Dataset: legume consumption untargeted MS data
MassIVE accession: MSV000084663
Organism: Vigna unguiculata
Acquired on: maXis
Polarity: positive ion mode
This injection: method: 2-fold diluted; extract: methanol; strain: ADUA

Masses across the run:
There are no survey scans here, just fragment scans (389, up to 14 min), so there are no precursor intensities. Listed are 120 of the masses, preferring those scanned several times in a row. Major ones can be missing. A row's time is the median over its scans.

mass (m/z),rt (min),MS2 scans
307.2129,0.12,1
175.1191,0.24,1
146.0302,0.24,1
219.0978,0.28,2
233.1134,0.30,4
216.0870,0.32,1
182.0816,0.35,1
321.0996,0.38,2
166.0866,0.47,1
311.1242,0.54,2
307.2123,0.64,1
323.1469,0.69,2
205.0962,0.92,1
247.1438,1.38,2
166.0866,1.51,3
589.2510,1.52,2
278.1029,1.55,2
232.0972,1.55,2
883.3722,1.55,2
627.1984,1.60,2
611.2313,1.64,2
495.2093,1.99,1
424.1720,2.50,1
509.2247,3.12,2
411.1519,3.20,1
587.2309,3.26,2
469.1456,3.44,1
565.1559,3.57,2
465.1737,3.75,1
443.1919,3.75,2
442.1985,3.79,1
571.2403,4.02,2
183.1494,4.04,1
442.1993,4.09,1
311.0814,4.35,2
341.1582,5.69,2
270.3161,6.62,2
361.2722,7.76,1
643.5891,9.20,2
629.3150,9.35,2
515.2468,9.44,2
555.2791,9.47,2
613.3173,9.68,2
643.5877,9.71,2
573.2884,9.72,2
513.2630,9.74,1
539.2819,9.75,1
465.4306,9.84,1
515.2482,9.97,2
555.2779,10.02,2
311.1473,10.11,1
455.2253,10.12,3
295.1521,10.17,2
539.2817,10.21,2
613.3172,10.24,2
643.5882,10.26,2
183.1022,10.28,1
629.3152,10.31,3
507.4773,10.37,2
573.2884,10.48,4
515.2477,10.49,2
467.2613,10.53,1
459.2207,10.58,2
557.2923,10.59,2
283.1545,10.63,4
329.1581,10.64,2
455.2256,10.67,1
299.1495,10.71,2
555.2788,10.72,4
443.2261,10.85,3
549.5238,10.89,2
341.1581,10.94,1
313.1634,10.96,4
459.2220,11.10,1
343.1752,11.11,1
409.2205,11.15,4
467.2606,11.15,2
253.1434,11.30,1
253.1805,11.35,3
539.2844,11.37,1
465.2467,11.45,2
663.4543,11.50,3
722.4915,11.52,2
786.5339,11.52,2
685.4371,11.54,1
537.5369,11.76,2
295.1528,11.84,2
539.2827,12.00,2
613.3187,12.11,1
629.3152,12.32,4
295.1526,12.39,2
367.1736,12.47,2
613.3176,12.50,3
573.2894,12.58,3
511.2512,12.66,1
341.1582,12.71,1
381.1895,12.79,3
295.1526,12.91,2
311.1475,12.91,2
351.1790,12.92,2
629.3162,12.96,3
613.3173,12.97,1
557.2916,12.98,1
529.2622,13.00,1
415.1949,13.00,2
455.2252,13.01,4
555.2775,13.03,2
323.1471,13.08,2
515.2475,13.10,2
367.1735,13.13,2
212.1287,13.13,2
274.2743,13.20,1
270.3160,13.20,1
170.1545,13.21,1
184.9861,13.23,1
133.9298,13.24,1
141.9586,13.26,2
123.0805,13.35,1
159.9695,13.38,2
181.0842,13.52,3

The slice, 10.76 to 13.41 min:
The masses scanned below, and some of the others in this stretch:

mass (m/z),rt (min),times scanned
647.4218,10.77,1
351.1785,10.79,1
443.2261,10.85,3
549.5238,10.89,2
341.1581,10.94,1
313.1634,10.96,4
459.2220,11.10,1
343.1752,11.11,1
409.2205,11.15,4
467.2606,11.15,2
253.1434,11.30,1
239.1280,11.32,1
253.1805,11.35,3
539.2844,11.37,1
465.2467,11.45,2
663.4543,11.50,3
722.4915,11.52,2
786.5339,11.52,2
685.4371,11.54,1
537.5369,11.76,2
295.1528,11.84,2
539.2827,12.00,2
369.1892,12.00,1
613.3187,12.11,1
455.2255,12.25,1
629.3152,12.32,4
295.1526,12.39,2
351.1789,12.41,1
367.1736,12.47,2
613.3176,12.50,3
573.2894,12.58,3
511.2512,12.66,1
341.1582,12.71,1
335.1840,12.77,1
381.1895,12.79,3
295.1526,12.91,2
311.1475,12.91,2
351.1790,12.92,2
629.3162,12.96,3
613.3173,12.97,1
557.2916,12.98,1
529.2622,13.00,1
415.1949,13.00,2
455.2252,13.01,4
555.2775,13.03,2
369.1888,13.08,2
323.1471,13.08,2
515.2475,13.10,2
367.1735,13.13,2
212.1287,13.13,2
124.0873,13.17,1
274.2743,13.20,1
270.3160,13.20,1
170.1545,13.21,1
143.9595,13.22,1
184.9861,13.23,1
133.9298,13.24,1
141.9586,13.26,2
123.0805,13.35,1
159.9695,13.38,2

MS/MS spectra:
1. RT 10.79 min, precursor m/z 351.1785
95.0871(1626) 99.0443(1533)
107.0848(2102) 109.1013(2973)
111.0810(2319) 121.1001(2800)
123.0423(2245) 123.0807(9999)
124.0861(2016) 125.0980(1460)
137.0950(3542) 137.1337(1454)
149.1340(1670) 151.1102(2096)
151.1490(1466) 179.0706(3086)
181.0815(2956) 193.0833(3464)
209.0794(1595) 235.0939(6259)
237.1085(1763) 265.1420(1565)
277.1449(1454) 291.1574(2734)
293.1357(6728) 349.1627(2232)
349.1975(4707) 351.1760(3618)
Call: Best ion formula, uncertain: C17H28NaO6+. A better scan would help confirm this. Confidence 0.71.
Peak formulas, by exact mass: 95.0871 C7H11+; 99.0443 C5H7O2+; 109.1013 C8H13+; 111.0810 C7H11O+; 125.0980 C8H13O+; 137.1337 C10H17+; 149.1340 C11H17+; 151.1102 C8H16NaO+; 151.1490 C11H19+; 235.0939 C11H16NaO4+; 265.1420 C13H22NaO4+; 291.1574 C15H24NaO4+; 293.1357 C14H22NaO5+; 351.1760 C17H28NaO6+ precursor

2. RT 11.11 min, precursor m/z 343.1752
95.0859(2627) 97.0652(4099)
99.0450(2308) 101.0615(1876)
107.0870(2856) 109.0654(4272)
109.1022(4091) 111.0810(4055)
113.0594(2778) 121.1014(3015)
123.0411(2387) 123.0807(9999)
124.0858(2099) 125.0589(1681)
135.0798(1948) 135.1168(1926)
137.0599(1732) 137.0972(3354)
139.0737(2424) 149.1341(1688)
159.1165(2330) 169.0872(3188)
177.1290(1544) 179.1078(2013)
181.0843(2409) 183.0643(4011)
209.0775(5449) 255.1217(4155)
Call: Fragments with one fitting formula: 149.1341 C11H17+, 109.1022 C8H13+, 107.0870 C8H11+, 101.0615 C5H9O2+, 95.0859 C7H11+.

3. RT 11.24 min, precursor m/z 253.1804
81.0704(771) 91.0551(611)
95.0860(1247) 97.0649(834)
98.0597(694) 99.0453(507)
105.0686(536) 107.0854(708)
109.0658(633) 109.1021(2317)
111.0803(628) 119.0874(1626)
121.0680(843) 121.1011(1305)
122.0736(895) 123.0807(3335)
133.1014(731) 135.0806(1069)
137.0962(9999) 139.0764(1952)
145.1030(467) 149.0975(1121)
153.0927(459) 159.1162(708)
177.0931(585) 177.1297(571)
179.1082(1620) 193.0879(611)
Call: C15H25O3+; most likely C15H24O3 as [M+H]+. No structure assigned. Confidence 0.90.
Peak formulas, by exact mass: 81.0704 C6H9+; 91.0551 C7H7+; 95.0860 C7H11+; 97.0649 C6H9O+; 99.0453 C5H7O2+; 107.0854 C8H11+; 109.0658 C7H9O+; 109.1021 C8H13+; 111.0803 C7H11O+; 119.0874 C9H11+; 133.1014 C10H13+; 135.0806 C9H11O+; 139.0764 C8H11O2+; 149.0975 C10H13O+; 153.0927 C9H13O2+; 177.1297 C12H17O+

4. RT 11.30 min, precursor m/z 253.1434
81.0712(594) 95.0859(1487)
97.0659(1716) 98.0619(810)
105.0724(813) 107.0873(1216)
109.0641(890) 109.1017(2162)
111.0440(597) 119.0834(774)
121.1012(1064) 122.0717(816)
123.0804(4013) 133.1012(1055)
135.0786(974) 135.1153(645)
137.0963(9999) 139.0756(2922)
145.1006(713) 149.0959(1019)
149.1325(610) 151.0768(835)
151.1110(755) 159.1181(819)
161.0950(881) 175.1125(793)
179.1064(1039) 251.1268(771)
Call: Composition C14H21O4+; not identified further. Confidence 0.99.
Peak formulas, by exact mass: 81.0712 C6H9+; 95.0859 C7H11+; 97.0659 C6H9O+; 107.0873 C8H11+; 109.0641 C7H9O+; 109.1017 C8H13+; 111.0440 C6H7O2+; 133.1012 C10H13+; 139.0756 C8H11O2+; 149.0959 C10H13O+; 149.1325 C11H17+; 151.0768 C9H11O2+; 159.1181 C12H15+; 175.1125 C12H15O+

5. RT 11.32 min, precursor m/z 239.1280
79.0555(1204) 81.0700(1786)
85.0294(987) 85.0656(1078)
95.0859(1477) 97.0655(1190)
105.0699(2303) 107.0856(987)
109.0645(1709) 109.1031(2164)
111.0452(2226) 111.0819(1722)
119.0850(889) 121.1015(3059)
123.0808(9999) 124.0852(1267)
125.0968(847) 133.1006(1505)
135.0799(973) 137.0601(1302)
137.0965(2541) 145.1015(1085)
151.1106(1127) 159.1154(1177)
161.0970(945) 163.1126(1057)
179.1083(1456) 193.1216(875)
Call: Composition C13H19O4+; not identified further. Confidence 0.96.
Peak formulas, by exact mass: 79.0555 C6H7+; 81.0700 C6H9+; 85.0294 C4H5O2+; 85.0656 C5H9O+; 95.0859 C7H11+; 97.0655 C6H9O+; 105.0699 C8H9+; 107.0856 C8H11+; 109.0645 C7H9O+; 109.1031 C8H13+; 111.0452 C6H7O2+; 111.0819 C7H11O+; 119.0850 C9H11+; 125.0968 C8H13O+; 133.1006 C10H13+; 135.0799 C9H11O+; 145.1015 C11H13+; 161.0970 C11H13O+; 163.1126 C11H15O+

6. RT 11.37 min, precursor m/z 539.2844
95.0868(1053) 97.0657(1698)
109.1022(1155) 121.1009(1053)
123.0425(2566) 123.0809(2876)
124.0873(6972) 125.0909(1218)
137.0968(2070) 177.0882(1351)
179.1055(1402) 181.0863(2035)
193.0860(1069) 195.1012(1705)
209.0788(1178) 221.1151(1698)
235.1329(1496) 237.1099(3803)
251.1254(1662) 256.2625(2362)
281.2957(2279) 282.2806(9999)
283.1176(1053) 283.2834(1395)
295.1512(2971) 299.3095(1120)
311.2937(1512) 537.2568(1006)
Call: Fragments with one fitting formula: 109.1022 C8H13+, 95.0868 C7H11+.

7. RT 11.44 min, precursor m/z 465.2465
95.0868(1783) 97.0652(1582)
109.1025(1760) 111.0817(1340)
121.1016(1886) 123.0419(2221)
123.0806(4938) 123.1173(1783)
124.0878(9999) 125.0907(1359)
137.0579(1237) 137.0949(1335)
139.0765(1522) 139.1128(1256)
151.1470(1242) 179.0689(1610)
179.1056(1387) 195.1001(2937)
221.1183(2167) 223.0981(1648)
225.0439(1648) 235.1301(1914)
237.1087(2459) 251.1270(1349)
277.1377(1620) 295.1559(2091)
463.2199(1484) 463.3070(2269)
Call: Fragments with one fitting formula: 109.1025 C8H13+, 95.0868 C7H11+.

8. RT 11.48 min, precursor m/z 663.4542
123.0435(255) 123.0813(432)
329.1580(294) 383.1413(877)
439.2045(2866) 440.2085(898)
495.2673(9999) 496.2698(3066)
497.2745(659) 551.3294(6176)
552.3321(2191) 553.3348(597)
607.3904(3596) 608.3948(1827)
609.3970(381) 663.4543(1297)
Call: [M+H]+ of Tris(2,4-di-tert-butylphenyl)phosphate (C42H63O4P); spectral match. CC(C)(C)c1ccc(OP(=O)(Oc2ccc(C(C)(C)C)cc2C(C)(C)C)Oc2ccc(C(C)(C)C)cc2C(C)(C)C)c(C(C)(C)C)c1.
Peak formulas, by exact mass: 383.1413 C22H24O4P+; 439.2045 C26H32O4P+; 495.2673 C30H40O4P+; 551.3294 C34H48O4P+; 607.3904 C38H56O4P+; 663.4543 C42H64O4P+ precursor

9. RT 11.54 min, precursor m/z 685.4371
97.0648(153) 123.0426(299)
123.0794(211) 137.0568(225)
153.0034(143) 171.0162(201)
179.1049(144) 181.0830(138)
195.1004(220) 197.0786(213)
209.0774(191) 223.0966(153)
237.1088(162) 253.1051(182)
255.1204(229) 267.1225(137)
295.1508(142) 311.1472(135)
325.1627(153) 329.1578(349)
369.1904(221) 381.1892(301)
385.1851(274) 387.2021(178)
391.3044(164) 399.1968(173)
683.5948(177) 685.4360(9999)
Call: Elutes with scan 8, and the two masses fit one molecule, C42H63O4P, as [M+H]+ there and [M+Na]+ here. So this ion is probably C42H63NaO4P+.

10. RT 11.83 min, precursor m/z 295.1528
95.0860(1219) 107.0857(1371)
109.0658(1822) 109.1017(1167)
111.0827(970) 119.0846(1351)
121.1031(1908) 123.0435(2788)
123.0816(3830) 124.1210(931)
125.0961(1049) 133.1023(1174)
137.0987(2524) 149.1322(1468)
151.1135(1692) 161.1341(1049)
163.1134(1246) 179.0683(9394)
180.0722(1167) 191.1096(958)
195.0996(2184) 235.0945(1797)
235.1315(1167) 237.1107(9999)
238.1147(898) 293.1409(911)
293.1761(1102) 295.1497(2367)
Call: Best ion formula, uncertain: C16H23O5+. This spectrum alone may not be enough to confirm it.

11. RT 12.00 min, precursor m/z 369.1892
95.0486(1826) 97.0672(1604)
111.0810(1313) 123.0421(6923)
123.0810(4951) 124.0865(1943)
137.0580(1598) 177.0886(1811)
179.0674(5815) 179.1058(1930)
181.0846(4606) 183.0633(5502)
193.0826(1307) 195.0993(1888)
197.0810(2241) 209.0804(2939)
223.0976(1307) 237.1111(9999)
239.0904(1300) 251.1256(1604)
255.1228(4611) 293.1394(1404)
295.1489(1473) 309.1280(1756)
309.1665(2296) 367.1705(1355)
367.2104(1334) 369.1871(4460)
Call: Best ion formula, uncertain: C19H29O7+. This spectrum alone may not be enough to confirm it.

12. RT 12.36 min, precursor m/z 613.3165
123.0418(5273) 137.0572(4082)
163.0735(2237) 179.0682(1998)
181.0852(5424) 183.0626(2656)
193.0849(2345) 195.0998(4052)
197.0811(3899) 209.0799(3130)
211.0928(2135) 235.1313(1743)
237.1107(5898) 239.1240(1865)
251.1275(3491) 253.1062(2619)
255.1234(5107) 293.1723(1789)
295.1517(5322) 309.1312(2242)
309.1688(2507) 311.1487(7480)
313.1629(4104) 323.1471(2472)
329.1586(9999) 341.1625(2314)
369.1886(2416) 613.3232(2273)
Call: Candidate ion formulas, none certain: C36H46NaO7+, score 0.08.

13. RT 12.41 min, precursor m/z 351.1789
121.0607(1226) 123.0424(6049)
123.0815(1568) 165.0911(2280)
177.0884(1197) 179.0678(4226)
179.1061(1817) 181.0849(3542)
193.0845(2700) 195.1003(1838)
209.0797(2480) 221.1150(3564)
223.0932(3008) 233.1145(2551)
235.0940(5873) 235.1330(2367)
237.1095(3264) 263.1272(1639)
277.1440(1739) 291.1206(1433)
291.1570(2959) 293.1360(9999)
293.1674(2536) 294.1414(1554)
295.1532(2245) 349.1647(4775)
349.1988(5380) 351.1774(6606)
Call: C17H28NaO6+; most likely C17H28O6 as [M+Na]+. No structure assigned. Confidence 0.81.
Peak formulas, by exact mass: 221.1150 C11H18NaO3+; 233.1145 C12H18NaO3+; 235.0940 C11H16NaO4+; 291.1206 C14H20NaO5+; 291.1570 C15H24NaO4+; 293.1360 C14H22NaO5+; 351.1774 C17H28NaO6+ precursor

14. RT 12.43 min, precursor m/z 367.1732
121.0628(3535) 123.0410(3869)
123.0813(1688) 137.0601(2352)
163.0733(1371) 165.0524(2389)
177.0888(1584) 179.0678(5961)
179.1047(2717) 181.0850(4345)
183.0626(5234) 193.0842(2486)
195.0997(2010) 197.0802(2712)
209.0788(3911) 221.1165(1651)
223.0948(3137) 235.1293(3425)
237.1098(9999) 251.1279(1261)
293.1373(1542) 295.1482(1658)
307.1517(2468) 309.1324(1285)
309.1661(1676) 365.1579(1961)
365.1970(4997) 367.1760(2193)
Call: Best ion formula, uncertain: C17H28NaO7+. This spectrum alone may not be enough to confirm it. Confidence 0.69.
Peak formulas, by exact mass: 163.0733 C8H12NaO2+; 165.0524 C7H10NaO3+; 221.1165 C11H18NaO3+; 223.0948 C10H16NaO4+; 293.1373 C14H22NaO5+; 307.1517 C15H24NaO5+; 309.1324 C14H22NaO6+; 367.1760 C17H28NaO7+ precursor

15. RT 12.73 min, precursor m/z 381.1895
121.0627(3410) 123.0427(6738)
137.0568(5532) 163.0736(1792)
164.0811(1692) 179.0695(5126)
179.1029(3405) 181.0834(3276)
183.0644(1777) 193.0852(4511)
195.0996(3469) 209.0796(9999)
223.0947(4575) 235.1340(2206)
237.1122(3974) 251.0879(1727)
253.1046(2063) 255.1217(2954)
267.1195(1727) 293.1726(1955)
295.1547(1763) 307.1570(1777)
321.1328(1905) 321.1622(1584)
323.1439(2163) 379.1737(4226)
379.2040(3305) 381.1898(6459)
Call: Best ion formula, uncertain: C18H30NaO7+. Confidence 0.69.
Peak formulas, by exact mass: 163.0736 C8H12NaO2+; 223.0947 C10H16NaO4+; 253.1046 C11H18NaO5+; 267.1195 C12H20NaO5+; 293.1726 C15H26NaO4+; 307.1570 C17H23O5+; 321.1328 C15H22NaO6+; 381.1898 C18H30NaO7+ precursor

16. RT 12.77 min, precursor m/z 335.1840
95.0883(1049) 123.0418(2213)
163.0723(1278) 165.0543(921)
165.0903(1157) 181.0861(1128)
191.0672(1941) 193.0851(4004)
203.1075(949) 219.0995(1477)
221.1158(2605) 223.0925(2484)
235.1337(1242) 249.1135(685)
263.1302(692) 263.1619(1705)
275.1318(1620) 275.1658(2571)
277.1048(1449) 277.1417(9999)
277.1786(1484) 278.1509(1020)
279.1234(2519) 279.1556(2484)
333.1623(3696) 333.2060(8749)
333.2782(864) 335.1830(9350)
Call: Neutral losses: C4H8 to 279.1234.

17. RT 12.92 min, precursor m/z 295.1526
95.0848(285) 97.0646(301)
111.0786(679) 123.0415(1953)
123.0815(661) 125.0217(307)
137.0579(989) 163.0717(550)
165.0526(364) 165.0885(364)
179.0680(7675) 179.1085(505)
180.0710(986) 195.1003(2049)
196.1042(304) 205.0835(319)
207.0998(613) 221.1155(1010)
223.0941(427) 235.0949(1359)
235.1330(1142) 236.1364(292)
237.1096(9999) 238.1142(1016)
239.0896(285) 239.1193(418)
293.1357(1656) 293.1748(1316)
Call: Best ion formula, uncertain: C14H24NaO5+. Confidence 0.80.
Candidates for C14H24O5 [M+Na]+, with the chance of each: 1,2-bis[(4S)-2,2-dimethyl-1,3-dioxolan-4-yl]but-3-en-2-ol, C=CC(O)(CC1COC(C)(C)O1)C1COC(C)(C)O1 (16%); other (84%)
Peak formulas, by exact mass: 111.0786 C5H12NaO+; 207.0998 C10H16NaO3+; 221.1155 C11H18NaO3+; 223.0941 C10H16NaO4+; 235.0949 C11H16NaO4+

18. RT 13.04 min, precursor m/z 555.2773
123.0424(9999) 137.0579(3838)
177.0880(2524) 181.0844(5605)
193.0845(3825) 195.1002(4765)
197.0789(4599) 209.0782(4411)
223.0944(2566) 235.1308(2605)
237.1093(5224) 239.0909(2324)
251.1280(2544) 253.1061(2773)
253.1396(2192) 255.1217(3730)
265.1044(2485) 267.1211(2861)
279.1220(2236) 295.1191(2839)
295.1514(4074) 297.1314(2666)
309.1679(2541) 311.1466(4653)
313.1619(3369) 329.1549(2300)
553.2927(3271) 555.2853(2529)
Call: Candidate ion formulas, none certain: C26H44NaO11+, score 0.09.

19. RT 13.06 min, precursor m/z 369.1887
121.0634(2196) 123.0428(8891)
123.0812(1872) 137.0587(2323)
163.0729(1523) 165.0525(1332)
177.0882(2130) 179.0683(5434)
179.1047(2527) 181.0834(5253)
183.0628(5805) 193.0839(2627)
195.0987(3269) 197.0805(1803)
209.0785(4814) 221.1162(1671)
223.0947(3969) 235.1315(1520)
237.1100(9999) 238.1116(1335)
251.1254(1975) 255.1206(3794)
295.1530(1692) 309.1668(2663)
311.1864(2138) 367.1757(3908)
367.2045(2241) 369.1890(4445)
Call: C17H30NaO7+; most likely C17H30O7 as [M+Na]+. No structure assigned. A better scan would help confirm this. Confidence 0.74.
Peak formulas, by exact mass: 163.0729 C8H12NaO2+; 165.0525 C7H10NaO3+; 221.1162 C11H18NaO3+; 223.0947 C10H16NaO4+; 251.1254 C12H20NaO4+; 309.1668 C15H26NaO5+; 369.1890 C17H30NaO7+ precursor

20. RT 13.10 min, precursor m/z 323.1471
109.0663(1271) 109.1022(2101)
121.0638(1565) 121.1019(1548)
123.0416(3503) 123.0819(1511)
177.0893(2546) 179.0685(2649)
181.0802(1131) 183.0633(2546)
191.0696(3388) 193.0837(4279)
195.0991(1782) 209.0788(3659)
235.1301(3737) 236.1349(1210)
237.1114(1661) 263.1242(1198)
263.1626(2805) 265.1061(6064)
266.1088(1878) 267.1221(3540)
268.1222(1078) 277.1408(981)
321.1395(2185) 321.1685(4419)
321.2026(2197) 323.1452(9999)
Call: Neutral losses: CH2O2 to 277.1408. Fragments with one fitting formula: 109.1022 C8H13+, 109.0663 C7H9O+.

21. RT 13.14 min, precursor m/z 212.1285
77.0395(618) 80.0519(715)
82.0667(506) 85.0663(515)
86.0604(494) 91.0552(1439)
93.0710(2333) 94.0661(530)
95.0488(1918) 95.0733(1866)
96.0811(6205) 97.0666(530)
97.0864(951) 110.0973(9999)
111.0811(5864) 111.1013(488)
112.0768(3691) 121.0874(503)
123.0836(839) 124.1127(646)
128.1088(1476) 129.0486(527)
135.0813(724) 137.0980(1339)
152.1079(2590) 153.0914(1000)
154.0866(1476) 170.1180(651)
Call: Composition C11H18NO3+; not identified further. Confidence 0.99.
Peak formulas, by exact mass: 77.0395 C6H5+; 82.0667 C5H8N+; 85.0663 C5H9O+; 86.0604 C4H8NO+; 91.0552 C7H7+; 93.0710 C7H9+; 94.0661 C6H8N+; 95.0488 C6H7O+; 96.0811 C6H10N+; 97.0666 C6H9O+; 110.0973 C7H12N+; 111.0811 C7H11O+; 112.0768 C6H10NO+; 124.1127 C8H14N+; 128.1088 C7H14NO+; 135.0813 C9H11O+; 152.1079 C9H14NO+; 153.0914 C9H13O2+; 154.0866 C8H12NO2+; 170.1180 C9H16NO2+

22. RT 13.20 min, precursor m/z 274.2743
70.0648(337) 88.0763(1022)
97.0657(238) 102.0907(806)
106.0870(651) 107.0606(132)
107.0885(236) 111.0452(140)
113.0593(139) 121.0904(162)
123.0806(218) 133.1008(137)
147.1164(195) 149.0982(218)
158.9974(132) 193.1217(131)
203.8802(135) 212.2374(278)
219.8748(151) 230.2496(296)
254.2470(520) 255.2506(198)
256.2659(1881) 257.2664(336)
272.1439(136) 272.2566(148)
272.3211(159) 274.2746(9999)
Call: Composition C16H36NO2+; not identified further. Confidence 1.00.
Peak formulas, by exact mass: 97.0657 C6H9O+; 212.2374 C14H30N+; 230.2496 C14H32NO+; 256.2659 C16H34NO+; 274.2746 C16H36NO2+ precursor

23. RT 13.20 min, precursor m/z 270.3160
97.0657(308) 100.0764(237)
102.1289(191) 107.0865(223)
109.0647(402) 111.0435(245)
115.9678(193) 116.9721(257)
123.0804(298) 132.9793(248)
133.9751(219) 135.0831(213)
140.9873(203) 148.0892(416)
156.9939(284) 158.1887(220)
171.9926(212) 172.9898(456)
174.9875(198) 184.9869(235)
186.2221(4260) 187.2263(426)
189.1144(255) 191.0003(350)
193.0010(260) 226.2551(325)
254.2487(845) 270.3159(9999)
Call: Composition C18H40N+; not identified further. Confidence 0.90.
Peak formulas, by exact mass: 102.1289 C6H16N+; 186.2221 C12H28N+; 226.2551 C15H32N+; 270.3159 C18H40N+ precursor

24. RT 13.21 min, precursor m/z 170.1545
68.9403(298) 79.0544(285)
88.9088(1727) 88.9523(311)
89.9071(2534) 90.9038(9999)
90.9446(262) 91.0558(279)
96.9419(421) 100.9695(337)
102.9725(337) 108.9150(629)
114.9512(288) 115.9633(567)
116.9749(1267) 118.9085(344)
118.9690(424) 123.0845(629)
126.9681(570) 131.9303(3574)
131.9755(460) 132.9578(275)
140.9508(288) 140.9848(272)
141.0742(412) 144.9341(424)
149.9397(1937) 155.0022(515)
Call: Likely inorganic or metal-containing ion. Confidence 0.80.

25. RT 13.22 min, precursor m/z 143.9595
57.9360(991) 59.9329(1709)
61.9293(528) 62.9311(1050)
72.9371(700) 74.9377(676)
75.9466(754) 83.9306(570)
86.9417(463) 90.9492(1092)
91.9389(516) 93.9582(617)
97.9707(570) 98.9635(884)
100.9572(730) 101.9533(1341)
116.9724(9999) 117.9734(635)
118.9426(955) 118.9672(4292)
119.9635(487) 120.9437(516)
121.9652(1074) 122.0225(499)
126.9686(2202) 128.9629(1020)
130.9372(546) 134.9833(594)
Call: Likely inorganic or metal-containing ion. Confidence 0.80.

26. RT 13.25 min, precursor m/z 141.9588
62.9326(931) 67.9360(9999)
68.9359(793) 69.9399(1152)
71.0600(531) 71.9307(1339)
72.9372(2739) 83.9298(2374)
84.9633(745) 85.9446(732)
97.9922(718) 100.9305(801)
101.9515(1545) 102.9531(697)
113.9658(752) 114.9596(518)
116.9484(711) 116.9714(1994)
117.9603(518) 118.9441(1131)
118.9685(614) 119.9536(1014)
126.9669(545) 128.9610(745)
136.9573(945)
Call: Likely inorganic or metal-containing ion. Confidence 0.80.

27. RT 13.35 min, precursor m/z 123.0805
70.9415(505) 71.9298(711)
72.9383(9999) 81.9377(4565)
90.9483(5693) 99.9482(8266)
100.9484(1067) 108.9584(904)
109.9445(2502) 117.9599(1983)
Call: Best ion formula, uncertain: C8H11O+. This spectrum alone may not be enough to confirm it. Some main peaks are unassigned, so the spectrum may be mixed.

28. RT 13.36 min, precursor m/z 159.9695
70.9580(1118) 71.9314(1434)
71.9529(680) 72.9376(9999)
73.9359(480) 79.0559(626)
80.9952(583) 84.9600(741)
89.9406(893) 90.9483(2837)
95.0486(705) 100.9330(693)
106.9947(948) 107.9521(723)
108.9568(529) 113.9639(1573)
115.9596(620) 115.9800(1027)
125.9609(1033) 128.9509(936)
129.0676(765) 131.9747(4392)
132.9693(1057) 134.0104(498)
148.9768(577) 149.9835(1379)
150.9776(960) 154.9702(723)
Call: Likely inorganic or metal-containing ion. Confidence 0.80.

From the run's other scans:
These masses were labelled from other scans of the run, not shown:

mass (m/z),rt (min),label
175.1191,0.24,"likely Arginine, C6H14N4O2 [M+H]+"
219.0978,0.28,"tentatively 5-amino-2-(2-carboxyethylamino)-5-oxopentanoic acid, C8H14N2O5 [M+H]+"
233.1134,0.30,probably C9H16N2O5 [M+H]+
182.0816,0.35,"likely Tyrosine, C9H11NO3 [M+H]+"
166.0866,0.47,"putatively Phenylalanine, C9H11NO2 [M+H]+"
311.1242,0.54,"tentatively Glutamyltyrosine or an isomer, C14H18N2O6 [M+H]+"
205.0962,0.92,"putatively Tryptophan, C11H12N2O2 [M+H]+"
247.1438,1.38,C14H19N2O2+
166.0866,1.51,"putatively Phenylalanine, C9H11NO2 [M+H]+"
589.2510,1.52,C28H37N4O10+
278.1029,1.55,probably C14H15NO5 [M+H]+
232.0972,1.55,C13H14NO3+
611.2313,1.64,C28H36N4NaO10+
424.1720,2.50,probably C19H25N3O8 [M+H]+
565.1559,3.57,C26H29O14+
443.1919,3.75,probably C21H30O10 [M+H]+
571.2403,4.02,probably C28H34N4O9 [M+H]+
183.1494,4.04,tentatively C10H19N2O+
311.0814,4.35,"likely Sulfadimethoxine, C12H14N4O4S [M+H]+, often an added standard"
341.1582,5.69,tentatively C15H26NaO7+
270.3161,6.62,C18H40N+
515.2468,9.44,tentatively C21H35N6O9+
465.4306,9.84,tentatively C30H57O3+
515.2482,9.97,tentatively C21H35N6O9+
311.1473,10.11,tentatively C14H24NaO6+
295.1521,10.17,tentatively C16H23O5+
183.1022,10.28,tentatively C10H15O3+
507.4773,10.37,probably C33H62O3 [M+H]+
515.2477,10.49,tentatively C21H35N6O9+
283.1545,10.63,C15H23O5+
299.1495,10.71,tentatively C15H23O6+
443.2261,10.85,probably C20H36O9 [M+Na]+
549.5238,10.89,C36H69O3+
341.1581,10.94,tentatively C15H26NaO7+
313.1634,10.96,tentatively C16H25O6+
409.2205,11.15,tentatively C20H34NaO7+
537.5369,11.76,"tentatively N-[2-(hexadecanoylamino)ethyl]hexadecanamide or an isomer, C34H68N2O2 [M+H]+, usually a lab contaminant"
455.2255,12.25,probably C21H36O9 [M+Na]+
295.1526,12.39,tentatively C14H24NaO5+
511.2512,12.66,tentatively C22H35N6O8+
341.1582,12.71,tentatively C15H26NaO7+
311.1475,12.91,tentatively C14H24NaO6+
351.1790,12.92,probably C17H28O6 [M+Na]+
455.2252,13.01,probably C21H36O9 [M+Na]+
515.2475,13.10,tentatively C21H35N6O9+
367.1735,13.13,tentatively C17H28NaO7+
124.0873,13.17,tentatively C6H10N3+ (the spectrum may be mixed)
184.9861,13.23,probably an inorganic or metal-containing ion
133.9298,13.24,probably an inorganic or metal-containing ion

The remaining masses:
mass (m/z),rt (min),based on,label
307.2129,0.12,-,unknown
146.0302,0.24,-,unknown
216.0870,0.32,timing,probably [M+H-NH3]+ of the molecule that gives 233.1134 (C9H16N2O5)
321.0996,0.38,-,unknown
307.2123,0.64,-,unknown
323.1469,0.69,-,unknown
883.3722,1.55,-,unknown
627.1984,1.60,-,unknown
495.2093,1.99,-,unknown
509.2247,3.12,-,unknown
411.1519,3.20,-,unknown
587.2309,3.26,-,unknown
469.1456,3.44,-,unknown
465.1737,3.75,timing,probably [M+Na]+ of the molecule that gives 443.1919 (C21H30O10)
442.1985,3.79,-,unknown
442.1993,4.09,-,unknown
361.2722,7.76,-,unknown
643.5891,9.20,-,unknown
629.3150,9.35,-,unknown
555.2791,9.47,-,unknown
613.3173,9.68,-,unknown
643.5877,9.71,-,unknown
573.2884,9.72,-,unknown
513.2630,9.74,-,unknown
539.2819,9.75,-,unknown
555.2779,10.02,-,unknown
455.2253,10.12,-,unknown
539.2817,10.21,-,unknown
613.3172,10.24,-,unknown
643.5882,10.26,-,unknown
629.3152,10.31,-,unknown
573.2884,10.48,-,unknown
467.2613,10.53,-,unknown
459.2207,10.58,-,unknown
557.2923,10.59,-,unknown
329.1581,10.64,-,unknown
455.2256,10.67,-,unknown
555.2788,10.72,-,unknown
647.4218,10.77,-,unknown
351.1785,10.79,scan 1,tentatively C17H28NaO6+
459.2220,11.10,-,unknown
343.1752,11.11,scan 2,unknown
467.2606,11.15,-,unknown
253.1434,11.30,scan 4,C14H21O4+
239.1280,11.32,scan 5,C13H19O4+
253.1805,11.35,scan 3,probably C15H24O3 [M+H]+
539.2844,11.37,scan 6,unknown
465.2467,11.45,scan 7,unknown
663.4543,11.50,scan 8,"putatively Tris(2,4-di-tert-butylphenyl)phosphate, C42H63O4P [M+H]+, usually a lab contaminant"
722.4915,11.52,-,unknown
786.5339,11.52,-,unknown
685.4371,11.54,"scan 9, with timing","probably [M+Na]+ of the molecule that gives 663.4543 (putatively Tris(2,4-di-tert-butylphenyl)phosphate), usually a lab contaminant"
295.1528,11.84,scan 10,tentatively C16H23O5+
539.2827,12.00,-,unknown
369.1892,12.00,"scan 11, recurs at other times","tentatively C19H29O7+ (perhaps background, or a peak's tail)"
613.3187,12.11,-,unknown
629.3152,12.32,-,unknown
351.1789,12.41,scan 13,probably C17H28O6 [M+Na]+
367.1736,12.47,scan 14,tentatively C17H28NaO7+
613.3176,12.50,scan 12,unknown
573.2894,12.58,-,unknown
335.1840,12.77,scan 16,unknown
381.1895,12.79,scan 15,tentatively C18H30NaO7+
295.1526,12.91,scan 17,tentatively C14H24NaO5+
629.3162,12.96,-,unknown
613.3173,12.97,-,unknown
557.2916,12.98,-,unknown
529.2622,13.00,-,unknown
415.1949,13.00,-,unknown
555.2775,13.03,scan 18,unknown
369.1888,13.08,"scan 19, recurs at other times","probably C17H30O7 [M+Na]+ (perhaps background, or a peak's tail)"
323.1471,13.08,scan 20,unknown
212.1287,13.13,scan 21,C11H18NO3+
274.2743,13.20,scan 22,C16H36NO2+
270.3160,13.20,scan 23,C18H40N+
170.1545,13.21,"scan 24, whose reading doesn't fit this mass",unknown
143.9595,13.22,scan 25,probably an inorganic or metal-containing ion
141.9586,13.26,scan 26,probably an inorganic or metal-containing ion
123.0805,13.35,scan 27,tentatively C8H11O+ (the spectrum may be mixed)
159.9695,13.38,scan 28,probably an inorganic or metal-containing ion
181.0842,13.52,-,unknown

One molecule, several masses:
- At 0.30 min, 2 masses probably come from one molecule, C9H16N2O5: 233.1134 [M+H]+ and 216.0870 [M+H-NH3]+.
- At 3.75 min, 2 masses probably come from one molecule, C21H30O10: 443.1919 [M+H]+ and 465.1737 [M+Na]+.
- At 11.50 min, 2 masses probably come from one molecule, putatively Tris(2,4-di-tert-butylphenyl)phosphate (C42H63O4P), usually a lab contaminant: 663.4543 [M+H]+ and 685.4371 [M+Na]+.